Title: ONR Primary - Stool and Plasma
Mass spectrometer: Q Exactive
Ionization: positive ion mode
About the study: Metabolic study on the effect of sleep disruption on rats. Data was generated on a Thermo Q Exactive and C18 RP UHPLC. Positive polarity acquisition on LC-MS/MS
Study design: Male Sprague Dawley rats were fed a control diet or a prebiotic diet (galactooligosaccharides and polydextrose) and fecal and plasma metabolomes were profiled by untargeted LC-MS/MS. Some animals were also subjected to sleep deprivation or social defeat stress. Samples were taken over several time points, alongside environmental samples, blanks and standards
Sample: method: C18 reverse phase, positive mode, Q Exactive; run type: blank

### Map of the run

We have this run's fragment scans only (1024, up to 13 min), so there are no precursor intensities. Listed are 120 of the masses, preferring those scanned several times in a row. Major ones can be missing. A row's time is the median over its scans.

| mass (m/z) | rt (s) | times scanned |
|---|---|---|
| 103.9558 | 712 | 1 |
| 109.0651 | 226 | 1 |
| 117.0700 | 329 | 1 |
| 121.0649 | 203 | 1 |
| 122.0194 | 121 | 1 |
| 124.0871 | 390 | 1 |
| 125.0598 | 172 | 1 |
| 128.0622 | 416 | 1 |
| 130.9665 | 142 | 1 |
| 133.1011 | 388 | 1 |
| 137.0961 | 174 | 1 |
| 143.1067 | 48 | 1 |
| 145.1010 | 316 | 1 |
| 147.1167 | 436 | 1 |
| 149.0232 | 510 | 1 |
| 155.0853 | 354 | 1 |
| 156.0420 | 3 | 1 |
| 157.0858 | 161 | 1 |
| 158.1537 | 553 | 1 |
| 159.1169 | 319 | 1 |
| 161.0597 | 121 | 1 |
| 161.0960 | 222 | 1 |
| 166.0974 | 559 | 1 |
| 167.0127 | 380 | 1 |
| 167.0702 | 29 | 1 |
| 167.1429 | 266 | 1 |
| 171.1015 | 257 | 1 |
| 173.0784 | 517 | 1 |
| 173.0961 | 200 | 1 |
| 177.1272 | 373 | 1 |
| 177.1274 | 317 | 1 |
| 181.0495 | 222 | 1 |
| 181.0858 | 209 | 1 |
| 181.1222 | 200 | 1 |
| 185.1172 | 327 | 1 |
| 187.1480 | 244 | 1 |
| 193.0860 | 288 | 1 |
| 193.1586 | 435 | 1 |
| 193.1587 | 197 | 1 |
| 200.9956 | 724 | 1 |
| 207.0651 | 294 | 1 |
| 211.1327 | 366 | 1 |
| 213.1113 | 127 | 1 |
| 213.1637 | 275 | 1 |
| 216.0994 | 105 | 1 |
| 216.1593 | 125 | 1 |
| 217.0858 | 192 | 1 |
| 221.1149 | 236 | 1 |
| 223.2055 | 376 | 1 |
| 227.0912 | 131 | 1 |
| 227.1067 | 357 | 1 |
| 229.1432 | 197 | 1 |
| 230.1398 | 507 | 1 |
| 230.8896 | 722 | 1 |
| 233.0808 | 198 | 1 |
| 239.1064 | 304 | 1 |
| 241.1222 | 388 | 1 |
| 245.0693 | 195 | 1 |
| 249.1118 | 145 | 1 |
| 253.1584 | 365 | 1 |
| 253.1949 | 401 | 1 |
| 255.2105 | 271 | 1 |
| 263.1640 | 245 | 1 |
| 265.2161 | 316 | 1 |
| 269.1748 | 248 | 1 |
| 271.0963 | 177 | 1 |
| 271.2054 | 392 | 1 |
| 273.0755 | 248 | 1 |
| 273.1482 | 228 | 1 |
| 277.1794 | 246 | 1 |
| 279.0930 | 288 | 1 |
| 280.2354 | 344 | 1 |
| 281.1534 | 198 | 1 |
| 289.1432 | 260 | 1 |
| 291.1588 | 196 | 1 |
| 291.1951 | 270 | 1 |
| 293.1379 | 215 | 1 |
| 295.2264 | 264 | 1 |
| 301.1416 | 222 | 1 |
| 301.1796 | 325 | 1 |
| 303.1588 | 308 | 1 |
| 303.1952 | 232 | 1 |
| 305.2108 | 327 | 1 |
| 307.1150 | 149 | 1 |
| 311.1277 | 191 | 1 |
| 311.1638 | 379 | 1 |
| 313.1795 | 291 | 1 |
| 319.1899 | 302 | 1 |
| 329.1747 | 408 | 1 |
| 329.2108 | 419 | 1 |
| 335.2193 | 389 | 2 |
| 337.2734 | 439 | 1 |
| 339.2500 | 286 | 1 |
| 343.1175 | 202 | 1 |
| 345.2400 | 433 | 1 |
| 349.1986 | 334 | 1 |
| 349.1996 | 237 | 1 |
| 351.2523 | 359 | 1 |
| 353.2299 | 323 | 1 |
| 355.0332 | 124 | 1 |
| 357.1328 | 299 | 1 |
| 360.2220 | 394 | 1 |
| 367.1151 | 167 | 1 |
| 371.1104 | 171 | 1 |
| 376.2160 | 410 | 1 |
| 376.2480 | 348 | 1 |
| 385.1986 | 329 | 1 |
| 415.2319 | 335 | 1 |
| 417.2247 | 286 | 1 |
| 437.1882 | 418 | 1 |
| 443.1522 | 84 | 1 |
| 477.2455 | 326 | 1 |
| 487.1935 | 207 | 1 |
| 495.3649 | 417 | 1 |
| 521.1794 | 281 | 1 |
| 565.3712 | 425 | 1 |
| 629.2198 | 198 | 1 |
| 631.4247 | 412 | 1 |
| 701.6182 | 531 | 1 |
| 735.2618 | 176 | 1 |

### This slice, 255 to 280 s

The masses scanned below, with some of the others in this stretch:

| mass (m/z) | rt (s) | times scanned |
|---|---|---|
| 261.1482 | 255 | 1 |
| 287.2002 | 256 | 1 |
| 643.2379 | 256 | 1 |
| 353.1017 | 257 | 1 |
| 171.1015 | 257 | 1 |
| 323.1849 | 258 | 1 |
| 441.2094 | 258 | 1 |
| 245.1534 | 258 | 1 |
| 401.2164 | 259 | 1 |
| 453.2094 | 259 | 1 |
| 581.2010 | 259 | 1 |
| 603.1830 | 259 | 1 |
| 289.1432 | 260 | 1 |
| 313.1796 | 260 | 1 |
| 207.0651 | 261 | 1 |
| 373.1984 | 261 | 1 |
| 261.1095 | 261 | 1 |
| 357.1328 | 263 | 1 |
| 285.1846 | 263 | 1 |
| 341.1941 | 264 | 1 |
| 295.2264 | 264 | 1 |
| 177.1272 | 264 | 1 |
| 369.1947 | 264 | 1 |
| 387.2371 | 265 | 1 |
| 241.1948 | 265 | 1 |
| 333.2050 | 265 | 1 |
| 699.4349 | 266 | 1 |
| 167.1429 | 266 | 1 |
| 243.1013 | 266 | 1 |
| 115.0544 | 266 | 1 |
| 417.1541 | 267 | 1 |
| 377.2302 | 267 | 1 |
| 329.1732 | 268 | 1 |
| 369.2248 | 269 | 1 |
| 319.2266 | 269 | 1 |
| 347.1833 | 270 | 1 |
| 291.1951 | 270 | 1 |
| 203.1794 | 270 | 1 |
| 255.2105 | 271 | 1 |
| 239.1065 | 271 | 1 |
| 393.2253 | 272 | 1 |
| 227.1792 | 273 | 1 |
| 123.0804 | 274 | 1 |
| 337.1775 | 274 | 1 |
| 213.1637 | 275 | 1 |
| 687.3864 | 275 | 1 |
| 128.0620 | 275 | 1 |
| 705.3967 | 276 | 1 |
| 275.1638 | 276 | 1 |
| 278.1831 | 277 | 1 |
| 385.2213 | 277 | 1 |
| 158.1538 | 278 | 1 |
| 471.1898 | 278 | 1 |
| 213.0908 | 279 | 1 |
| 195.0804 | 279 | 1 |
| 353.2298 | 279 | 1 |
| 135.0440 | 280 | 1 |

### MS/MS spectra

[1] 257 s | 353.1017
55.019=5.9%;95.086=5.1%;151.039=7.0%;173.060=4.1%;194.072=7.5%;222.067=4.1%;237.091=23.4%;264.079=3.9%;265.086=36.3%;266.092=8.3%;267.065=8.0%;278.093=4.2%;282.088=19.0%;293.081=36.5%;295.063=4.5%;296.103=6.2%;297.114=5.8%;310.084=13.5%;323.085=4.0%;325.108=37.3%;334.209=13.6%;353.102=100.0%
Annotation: C20H17O6+; most likely C20H16O6 as [M+H]+. No structure assigned. Confidence 0.72.
Annotated peaks:
353.102 precursor
325.108 C19H17O5+ (loss of CO)
310.084 C18H14O5+•
297.114 C18H17O4+ (loss of C2O2)
293.081 C18H13O4+ (loss of C2H4O2)
282.088 C17H14O4+•
265.086 C17H13O3+ (loss of C3H4O3)
264.079 C17H12O3+•
237.091 C16H13O2+
222.067 C15H10O2+•
194.072 C14H10O+•
173.060 C11H9O2+
151.039 C8H7O3+
55.019 C3H3O+

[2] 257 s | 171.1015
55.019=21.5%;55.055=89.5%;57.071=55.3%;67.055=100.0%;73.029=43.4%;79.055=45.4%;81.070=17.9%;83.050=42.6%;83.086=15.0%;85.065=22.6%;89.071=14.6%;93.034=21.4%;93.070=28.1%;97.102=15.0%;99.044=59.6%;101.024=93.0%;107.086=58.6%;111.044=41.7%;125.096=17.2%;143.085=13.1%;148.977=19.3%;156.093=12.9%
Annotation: C9H15O3+; most likely C9H14O3 as [M+H]+. No structure assigned. Confidence 0.80.
Annotated peaks:
125.096 C8H13O+ (loss of CH2O2)
111.044 C6H7O2+ (loss of C3H8O)
107.086 C8H11+ (loss of CH2O2 + H2O)
101.024 C4H5O3+ (loss of C5H10)
99.044 C5H7O2+ (loss of C4H8O)
97.102 C7H13+ (loss of C2H2O3)
93.070 C7H9+ (loss of C2H6O3)
93.034 C6H5O+
85.065 C5H9O+ (loss of C4H6O2)
83.086 C6H11+ (loss of C3H4O3)
83.050 C5H7O+ (loss of C4H8O2)
81.070 C6H9+ (loss of C3H6O3)
79.055 C6H7+ (loss of C3H8O3)
73.029 C3H5O2+ (loss of C6H10O)
67.055 C5H7+
57.071 C4H9+
55.055 C4H7+
55.019 C3H3O+

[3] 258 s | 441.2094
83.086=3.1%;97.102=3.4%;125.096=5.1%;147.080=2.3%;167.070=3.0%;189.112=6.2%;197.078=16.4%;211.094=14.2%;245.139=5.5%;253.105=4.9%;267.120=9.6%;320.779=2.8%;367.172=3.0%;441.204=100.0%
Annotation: Formula candidates: C20H34NaO9+ 0.63. The first would be C20H34O9 as [M+Na]+. Assuming C20H34NaO9+: fragment formulas: 267.120 C12H20NaO5+, 253.105 C11H18NaO5+, 245.139 C12H21O5+, 211.094 C9H16NaO4+, 197.078 C8H14NaO4+, 189.112 C9H17O4+, 167.070 C9H11O3+, 147.080 C10H11O+, 125.096 C8H13O+, 97.102 C7H13+, 83.086 C6H11+.

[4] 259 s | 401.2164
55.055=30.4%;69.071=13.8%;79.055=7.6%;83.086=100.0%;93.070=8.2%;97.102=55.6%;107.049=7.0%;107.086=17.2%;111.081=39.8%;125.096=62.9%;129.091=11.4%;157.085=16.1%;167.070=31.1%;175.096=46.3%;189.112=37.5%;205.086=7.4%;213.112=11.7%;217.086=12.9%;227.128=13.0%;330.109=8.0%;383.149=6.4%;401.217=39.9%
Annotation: Ion formula probably C20H33O8+. Confidence 0.70.
Annotated peaks:
401.217 precursor
227.128 C12H19O4+
217.086 C13H13O3+
213.112 C11H17O4+
205.086 C12H13O3+
189.112 C9H17O4+
175.096 C8H15O4+
167.070 C9H11O3+
129.091 C7H13O2+
125.096 C8H13O+
111.081 C7H11O+
107.086 C8H11+
107.049 C7H7O+
97.102 C7H13+
93.070 C7H9+
83.086 C6H11+
79.055 C6H7+
69.071 C5H9+
55.055 C4H7+

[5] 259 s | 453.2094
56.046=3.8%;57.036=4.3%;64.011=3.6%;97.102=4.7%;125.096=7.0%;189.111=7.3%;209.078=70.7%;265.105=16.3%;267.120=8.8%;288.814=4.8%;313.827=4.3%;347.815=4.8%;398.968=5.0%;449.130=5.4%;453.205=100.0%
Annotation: Small ions: 125.096 C8H13O+, 97.102 C7H13+. Formula candidates: C21H34NaO9+ 0.15.

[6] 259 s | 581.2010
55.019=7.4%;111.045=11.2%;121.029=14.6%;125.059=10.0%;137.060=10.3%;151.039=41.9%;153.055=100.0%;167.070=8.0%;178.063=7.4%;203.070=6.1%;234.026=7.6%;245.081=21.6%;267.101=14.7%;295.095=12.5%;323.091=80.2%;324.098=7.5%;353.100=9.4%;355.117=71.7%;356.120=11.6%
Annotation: Ion formula probably C31H33O11+. Confidence 0.79.
Annotated peaks:
267.101 C17H15O3+
245.081 C14H13O4+
203.070 C12H11O3+
167.070 C9H11O3+
153.055 C8H9O3+
151.039 C8H7O3+
137.060 C8H9O2+
125.059 C7H9O2+
121.029 C7H5O2+
111.045 C6H7O2+
55.019 C3H3O+

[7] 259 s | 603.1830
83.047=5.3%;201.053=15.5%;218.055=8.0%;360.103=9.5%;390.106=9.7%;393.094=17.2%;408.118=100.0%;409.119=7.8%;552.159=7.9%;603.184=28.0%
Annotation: C31H32NaO11+; most likely C31H32O11 as [M+Na]+. No structure assigned. Confidence 0.92. Likely class: 2-arylbenzofuran flavonoids. This scan alone may not settle the call.
Structure candidates for C31H32O11 [M+Na]+, most likely first:
COc1cc(C(=O)C(CO)Oc2c(OC)cc(C3Oc4c(OC)cc(C=CC=O)cc4C3CO)cc2OC)ccc1O (in silico) (0.15)
something else (0.85)
Annotated peaks:
603.184 precursor
408.118 C21H21NaO7+•
201.053 C10H10NaO3+
83.047 C3H8NaO+

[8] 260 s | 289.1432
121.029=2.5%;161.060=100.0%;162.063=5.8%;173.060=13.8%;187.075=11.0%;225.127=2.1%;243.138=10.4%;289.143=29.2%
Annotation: [M+H]+ of C17H20O4; best candidate, uncertain: CC1(C(=O)O)CCCC2(C)c3ccc(O)cc3C(=O)CC12. Confidence 0.66.
Structure candidates for C17H20O4 [M+H]+, most likely first:
CC1(C(=O)O)CCCC2(C)c3ccc(O)cc3C(=O)CC12 (0.66)
CC1(C(=O)O)CCCC2(C)c3cc(O)ccc3C(=O)CC12 (in silico) (0.03)
something else (0.31)
Annotated peaks:
289.143 precursor
243.138 C16H19O2+ (loss of CH2O2)
187.075 C12H11O2+
173.060 C11H9O2+
161.060 C10H9O2+

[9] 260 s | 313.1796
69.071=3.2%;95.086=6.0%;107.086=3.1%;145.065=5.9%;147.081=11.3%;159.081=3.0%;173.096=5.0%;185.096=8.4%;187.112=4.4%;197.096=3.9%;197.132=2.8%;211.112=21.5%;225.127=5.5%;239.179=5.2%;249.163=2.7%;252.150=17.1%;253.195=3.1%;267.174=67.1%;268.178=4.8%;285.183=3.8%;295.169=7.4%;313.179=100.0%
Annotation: C20H25O3+; most likely C20H24O3 as [M+H]+. No structure assigned. Confidence 0.72.
Annotated peaks:
313.179 precursor
295.169 C20H23O2+ (loss of H2O)
267.174 C19H23O+ (loss of CH2O2)
239.179 C18H23+ (loss of C2H2O3)
225.127 C16H17O+ (loss of C4H8O2)
211.112 C15H15O+
197.132 C15H17+
197.096 C14H13O+
187.112 C13H15O+
185.096 C13H13O+
173.096 C12H13O+
159.081 C11H11O+
147.081 C10H11O+
145.065 C10H9O+
107.086 C8H11+
95.086 C7H11+
69.071 C5H9+

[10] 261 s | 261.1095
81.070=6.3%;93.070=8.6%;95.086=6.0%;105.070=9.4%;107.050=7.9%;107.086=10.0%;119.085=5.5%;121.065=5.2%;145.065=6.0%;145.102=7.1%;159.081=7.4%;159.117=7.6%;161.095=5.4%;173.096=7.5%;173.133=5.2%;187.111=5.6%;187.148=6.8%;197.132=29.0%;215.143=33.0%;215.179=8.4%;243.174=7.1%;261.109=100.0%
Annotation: C13H18NaO4+; most likely C13H18O4 as [M+Na]+. No structure assigned. This scan alone may not settle the call. Confidence 0.71.
Annotated peaks:
261.109 precursor
187.111 C13H15O+
173.096 C12H13O+
161.095 C11H13O+
159.117 C12H15+
159.081 C11H11O+
145.102 C11H13+
145.065 C10H9O+
121.065 C8H9O+
119.085 C9H11+
107.086 C8H11+
107.050 C7H7O+
105.070 C8H9+
95.086 C7H11+
93.070 C7H9+
81.070 C6H9+

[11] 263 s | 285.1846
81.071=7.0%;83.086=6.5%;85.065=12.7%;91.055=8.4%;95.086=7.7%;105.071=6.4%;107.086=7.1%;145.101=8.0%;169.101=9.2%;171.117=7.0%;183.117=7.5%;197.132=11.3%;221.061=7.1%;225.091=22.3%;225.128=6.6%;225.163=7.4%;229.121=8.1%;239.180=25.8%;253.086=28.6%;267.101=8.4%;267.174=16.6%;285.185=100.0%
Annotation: Ion formula C19H25O2+; adduct and structure open. Confidence 1.00.
Annotated peaks:
285.185 precursor
267.174 C19H23O+ (loss of H2O)
239.180 C18H23+ (loss of CH2O2)
225.128 C16H17O+ (loss of C3H8O)
197.132 C15H17+ (loss of C4H8O2)
183.117 C14H15+
171.117 C13H15+
169.101 C13H13+
145.101 C11H13+
107.086 C8H11+
105.071 C8H9+
95.086 C7H11+
91.055 C7H7+
85.065 C5H9O+
83.086 C6H11+
81.071 C6H9+

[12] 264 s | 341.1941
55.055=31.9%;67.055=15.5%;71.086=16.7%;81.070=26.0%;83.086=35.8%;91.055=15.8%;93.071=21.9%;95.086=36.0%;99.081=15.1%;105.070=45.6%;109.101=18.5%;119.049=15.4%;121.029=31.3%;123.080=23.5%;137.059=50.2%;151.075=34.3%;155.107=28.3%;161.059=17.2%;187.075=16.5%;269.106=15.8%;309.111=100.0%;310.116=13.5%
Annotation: Small ions: 155.107 C9H15O2+, 123.080 C8H11O+, 109.101 C8H13+, 105.070 C8H9+, 99.081 C6H11O+, 95.086 C7H11+, 93.071 C7H9+, 81.070 C6H9+.

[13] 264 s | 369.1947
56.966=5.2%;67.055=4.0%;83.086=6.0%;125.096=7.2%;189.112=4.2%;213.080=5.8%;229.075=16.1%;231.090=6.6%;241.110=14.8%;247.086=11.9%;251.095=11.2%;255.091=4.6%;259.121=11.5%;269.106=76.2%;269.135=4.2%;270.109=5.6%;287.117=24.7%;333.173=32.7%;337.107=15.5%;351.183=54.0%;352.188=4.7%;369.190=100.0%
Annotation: Small ions: 125.096 C8H13O+.

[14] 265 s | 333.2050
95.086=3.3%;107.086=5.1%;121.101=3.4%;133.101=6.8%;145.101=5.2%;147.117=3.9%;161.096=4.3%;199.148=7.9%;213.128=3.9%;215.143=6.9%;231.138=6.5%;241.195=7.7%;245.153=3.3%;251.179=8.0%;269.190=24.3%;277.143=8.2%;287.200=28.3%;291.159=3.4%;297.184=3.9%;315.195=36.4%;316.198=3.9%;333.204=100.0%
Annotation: Losses from the precursor: H2O to 315.195, CH2O2 to 287.200, C4H8 to 277.143, CH2O2 + H2O to 269.190. Small ions: 147.117 C11H15+, 133.101 C10H13+, 121.101 C9H13+, 107.086 C8H11+, 95.086 C7H11+.

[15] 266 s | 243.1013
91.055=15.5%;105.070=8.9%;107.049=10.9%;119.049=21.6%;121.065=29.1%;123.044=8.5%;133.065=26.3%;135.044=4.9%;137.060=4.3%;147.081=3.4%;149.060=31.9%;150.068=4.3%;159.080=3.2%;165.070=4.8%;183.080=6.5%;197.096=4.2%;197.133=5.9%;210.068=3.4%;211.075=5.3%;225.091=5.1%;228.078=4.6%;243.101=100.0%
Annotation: [M+H]+ of C15H14O3; probably Pinostilbene, COc1cc(O)cc(C=Cc2ccc(O)cc2)c1 or a near isomer. Confidence 0.79.
Structure candidates for C15H14O3 [M+H]+, most likely first:
Pinostilbene, COc1cc(O)cc(C=Cc2ccc(O)cc2)c1 (0.37)
3-[2-(2-hydroxyphenyl)ethenyl]-5-methoxyphenol, COc1cc(O)cc(C=Cc2ccccc2O)c1 (0.11)
Desoxyrhapontigenin, COc1ccc(C=Cc2cc(O)cc(O)c2)cc1 (0.05)
3-[(E)-2-(3-hydroxyphenyl)ethenyl]-5-methoxyphenol, COc1cc(O)cc(C=Cc2cccc(O)c2)c1 (0.03)
something else (0.44)
Annotated peaks:
243.101 precursor
228.078 C14H12O3+•
225.091 C15H13O2+ (loss of H2O)
211.075 C14H11O2+ (loss of CH4O)
210.068 C14H10O2+•
197.096 C14H13O+ (loss of CH2O2)
183.080 C13H11O+ (loss of C2H4O2)
165.070 C13H9+ (loss of C2H6O3)
159.080 C11H11O+ (loss of C4H4O2)
150.068 C9H10O2+•
149.060 C9H9O2+ (loss of C6H6O)
147.081 C10H11O+ (loss of C5H4O2)
137.060 C8H9O2+
135.044 C8H7O2+
133.065 C9H9O+
123.044 C7H7O2+
121.065 C8H9O+
119.049 C8H7O+
107.049 C7H7O+
105.070 C8H9+
91.055 C7H7+

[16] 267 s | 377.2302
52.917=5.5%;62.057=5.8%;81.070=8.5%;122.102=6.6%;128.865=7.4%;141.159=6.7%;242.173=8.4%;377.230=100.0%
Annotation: Ion formula C20H34NaO5+; adduct and structure open. This scan alone may not settle the call.

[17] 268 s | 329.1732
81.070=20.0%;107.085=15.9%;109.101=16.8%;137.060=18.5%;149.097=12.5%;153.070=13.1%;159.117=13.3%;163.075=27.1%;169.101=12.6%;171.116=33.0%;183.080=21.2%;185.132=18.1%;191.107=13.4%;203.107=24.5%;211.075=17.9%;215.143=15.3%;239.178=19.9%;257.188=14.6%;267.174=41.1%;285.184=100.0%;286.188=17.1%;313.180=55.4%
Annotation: Losses from the precursor: CO2 to 285.184. Small ions: 169.101 C13H13+, 159.117 C12H15+, 149.097 C10H13O+, 137.060 C8H9O2+, 109.101 C8H13+, 107.085 C8H11+, 81.070 C6H9+.

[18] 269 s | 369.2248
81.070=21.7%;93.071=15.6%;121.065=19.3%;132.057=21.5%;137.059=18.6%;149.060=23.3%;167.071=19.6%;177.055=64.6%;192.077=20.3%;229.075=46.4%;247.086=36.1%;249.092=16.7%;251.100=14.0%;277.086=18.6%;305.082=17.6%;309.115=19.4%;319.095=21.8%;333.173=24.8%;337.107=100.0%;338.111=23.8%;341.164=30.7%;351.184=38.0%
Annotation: Small ions: 167.071 C9H11O3+, 121.065 C8H9O+, 81.070 C6H9+.

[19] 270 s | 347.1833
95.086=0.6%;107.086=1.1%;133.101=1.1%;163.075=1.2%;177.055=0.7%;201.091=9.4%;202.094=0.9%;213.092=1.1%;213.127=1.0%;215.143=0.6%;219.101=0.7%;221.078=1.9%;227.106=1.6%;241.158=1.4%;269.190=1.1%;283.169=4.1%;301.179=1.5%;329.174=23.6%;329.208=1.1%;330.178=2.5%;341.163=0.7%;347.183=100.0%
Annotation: Losses from the precursor: H2O to 329.174, CH2O2 + H2O to 283.169.

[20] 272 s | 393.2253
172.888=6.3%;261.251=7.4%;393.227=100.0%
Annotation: Ion formula probably C20H34NaO6+. This scan alone may not settle the call.

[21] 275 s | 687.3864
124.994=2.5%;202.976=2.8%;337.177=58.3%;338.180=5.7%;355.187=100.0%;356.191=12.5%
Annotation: Ion formula C40H56NaO8+; adduct and structure open.

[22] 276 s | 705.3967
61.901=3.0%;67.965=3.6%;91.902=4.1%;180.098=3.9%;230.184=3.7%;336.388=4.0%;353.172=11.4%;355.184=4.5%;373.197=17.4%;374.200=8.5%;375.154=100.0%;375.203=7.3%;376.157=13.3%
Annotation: Ion formula probably C40H58NaO9+. This ion alone may not settle the call.

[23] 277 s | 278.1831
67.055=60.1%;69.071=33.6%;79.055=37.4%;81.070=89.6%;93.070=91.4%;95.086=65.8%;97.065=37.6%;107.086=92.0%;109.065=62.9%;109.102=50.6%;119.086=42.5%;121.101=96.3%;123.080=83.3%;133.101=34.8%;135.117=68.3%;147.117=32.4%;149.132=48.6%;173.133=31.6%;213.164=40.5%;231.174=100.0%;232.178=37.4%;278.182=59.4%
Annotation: [M+H]+ of C17H24O3; best candidate, uncertain: 13-Keto-8(14)-Podocarpen-18-oic acid, CC1(C(=O)O)CCCC2(C)C3CCC(=O)C=C3CCC12. The selected precursor is its M+1 isotope peak. Confidence 0.51.

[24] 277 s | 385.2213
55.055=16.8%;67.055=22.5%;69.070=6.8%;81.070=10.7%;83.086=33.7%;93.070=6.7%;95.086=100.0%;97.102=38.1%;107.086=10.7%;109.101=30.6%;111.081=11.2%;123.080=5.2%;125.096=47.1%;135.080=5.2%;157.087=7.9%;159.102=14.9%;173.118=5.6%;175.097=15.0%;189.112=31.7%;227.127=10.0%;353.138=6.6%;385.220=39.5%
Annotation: Small ions: 173.118 C9H17O3+, 159.102 C8H15O3+, 125.096 C8H13O+, 111.081 C7H11O+, 109.101 C8H13+, 107.086 C8H11+, 97.102 C7H13+, 95.086 C7H11+, 93.070 C7H9+, 83.086 C6H11+, 81.070 C6H9+, 69.070 C5H9+. Formula candidates: C20H33O7+ 0.48.

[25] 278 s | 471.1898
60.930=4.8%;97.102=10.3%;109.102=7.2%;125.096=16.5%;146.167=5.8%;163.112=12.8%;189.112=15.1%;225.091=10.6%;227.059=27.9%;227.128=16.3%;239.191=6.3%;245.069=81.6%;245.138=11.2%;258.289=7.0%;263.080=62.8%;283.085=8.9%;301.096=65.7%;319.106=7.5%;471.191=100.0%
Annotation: Small ions: 163.112 C11H15O+, 125.096 C8H13O+, 109.102 C8H13+, 97.102 C7H13+.

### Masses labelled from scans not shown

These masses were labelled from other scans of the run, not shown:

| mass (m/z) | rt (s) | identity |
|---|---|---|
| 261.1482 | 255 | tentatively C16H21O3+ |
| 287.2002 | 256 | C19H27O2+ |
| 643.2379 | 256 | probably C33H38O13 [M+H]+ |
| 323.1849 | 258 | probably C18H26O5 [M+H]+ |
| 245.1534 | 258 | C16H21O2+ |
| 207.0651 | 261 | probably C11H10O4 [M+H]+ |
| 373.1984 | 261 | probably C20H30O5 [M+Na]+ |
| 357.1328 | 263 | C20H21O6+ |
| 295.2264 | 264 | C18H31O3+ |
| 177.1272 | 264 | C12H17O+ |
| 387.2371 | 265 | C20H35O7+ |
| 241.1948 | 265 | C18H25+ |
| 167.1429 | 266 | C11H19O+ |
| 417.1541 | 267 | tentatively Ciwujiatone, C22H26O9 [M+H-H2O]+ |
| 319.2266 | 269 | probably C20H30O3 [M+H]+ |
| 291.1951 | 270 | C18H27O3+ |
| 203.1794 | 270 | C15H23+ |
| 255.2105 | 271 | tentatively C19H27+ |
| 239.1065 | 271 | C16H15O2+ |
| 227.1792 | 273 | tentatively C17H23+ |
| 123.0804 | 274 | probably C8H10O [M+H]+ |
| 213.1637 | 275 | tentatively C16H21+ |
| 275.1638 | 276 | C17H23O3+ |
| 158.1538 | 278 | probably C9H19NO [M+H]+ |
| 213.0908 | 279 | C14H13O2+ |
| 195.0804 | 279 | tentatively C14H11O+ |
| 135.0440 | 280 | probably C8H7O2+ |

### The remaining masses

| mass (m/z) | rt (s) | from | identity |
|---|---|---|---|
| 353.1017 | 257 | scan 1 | probably C20H16O6 [M+H]+ |
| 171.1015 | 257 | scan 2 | probably C9H14O3 [M+H]+ |
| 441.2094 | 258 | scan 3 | no label |
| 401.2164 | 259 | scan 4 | tentatively C20H33O8+ |
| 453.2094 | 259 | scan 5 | no label |
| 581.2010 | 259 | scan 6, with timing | probably [M+H]+ of the molecule that gives 603.1830 (C31H32O11) |
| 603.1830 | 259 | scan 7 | probably C31H32O11 [M+Na]+ |
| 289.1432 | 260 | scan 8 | tentatively CC1(C(=O)O)CCCC2(C)c3ccc(O)cc3C(=O)CC12, C17H20O4 [M+H]+ |
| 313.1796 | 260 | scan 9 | probably C20H24O3 [M+H]+ |
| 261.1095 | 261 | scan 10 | probably C13H18O4 [M+Na]+ |
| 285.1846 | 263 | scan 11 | C19H25O2+ |
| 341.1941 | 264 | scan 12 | no label |
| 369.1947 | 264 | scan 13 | no label |
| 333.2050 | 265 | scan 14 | no label |
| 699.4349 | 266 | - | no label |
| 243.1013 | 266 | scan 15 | likely Pinostilbene or an isomer, C15H14O3 [M+H]+ |
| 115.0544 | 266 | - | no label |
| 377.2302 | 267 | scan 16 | probably C20H34NaO5+ |
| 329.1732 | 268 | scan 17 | no label |
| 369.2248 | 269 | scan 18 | no label |
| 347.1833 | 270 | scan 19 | no label |
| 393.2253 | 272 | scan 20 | tentatively C20H34NaO6+ |
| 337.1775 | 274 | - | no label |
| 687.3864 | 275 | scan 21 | probably C40H56NaO8+ |
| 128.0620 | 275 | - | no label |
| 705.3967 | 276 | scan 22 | tentatively C40H58NaO9+ |
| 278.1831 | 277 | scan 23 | perhaps an isotope peak of C17H25O3+ |
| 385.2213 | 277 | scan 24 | no label |
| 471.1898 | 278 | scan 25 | no label |
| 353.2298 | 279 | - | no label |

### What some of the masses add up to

- At 259 s, 2 masses probably come from one molecule, C31H32O11: 603.1830 [M+Na]+ and 581.2010 [M+H]+.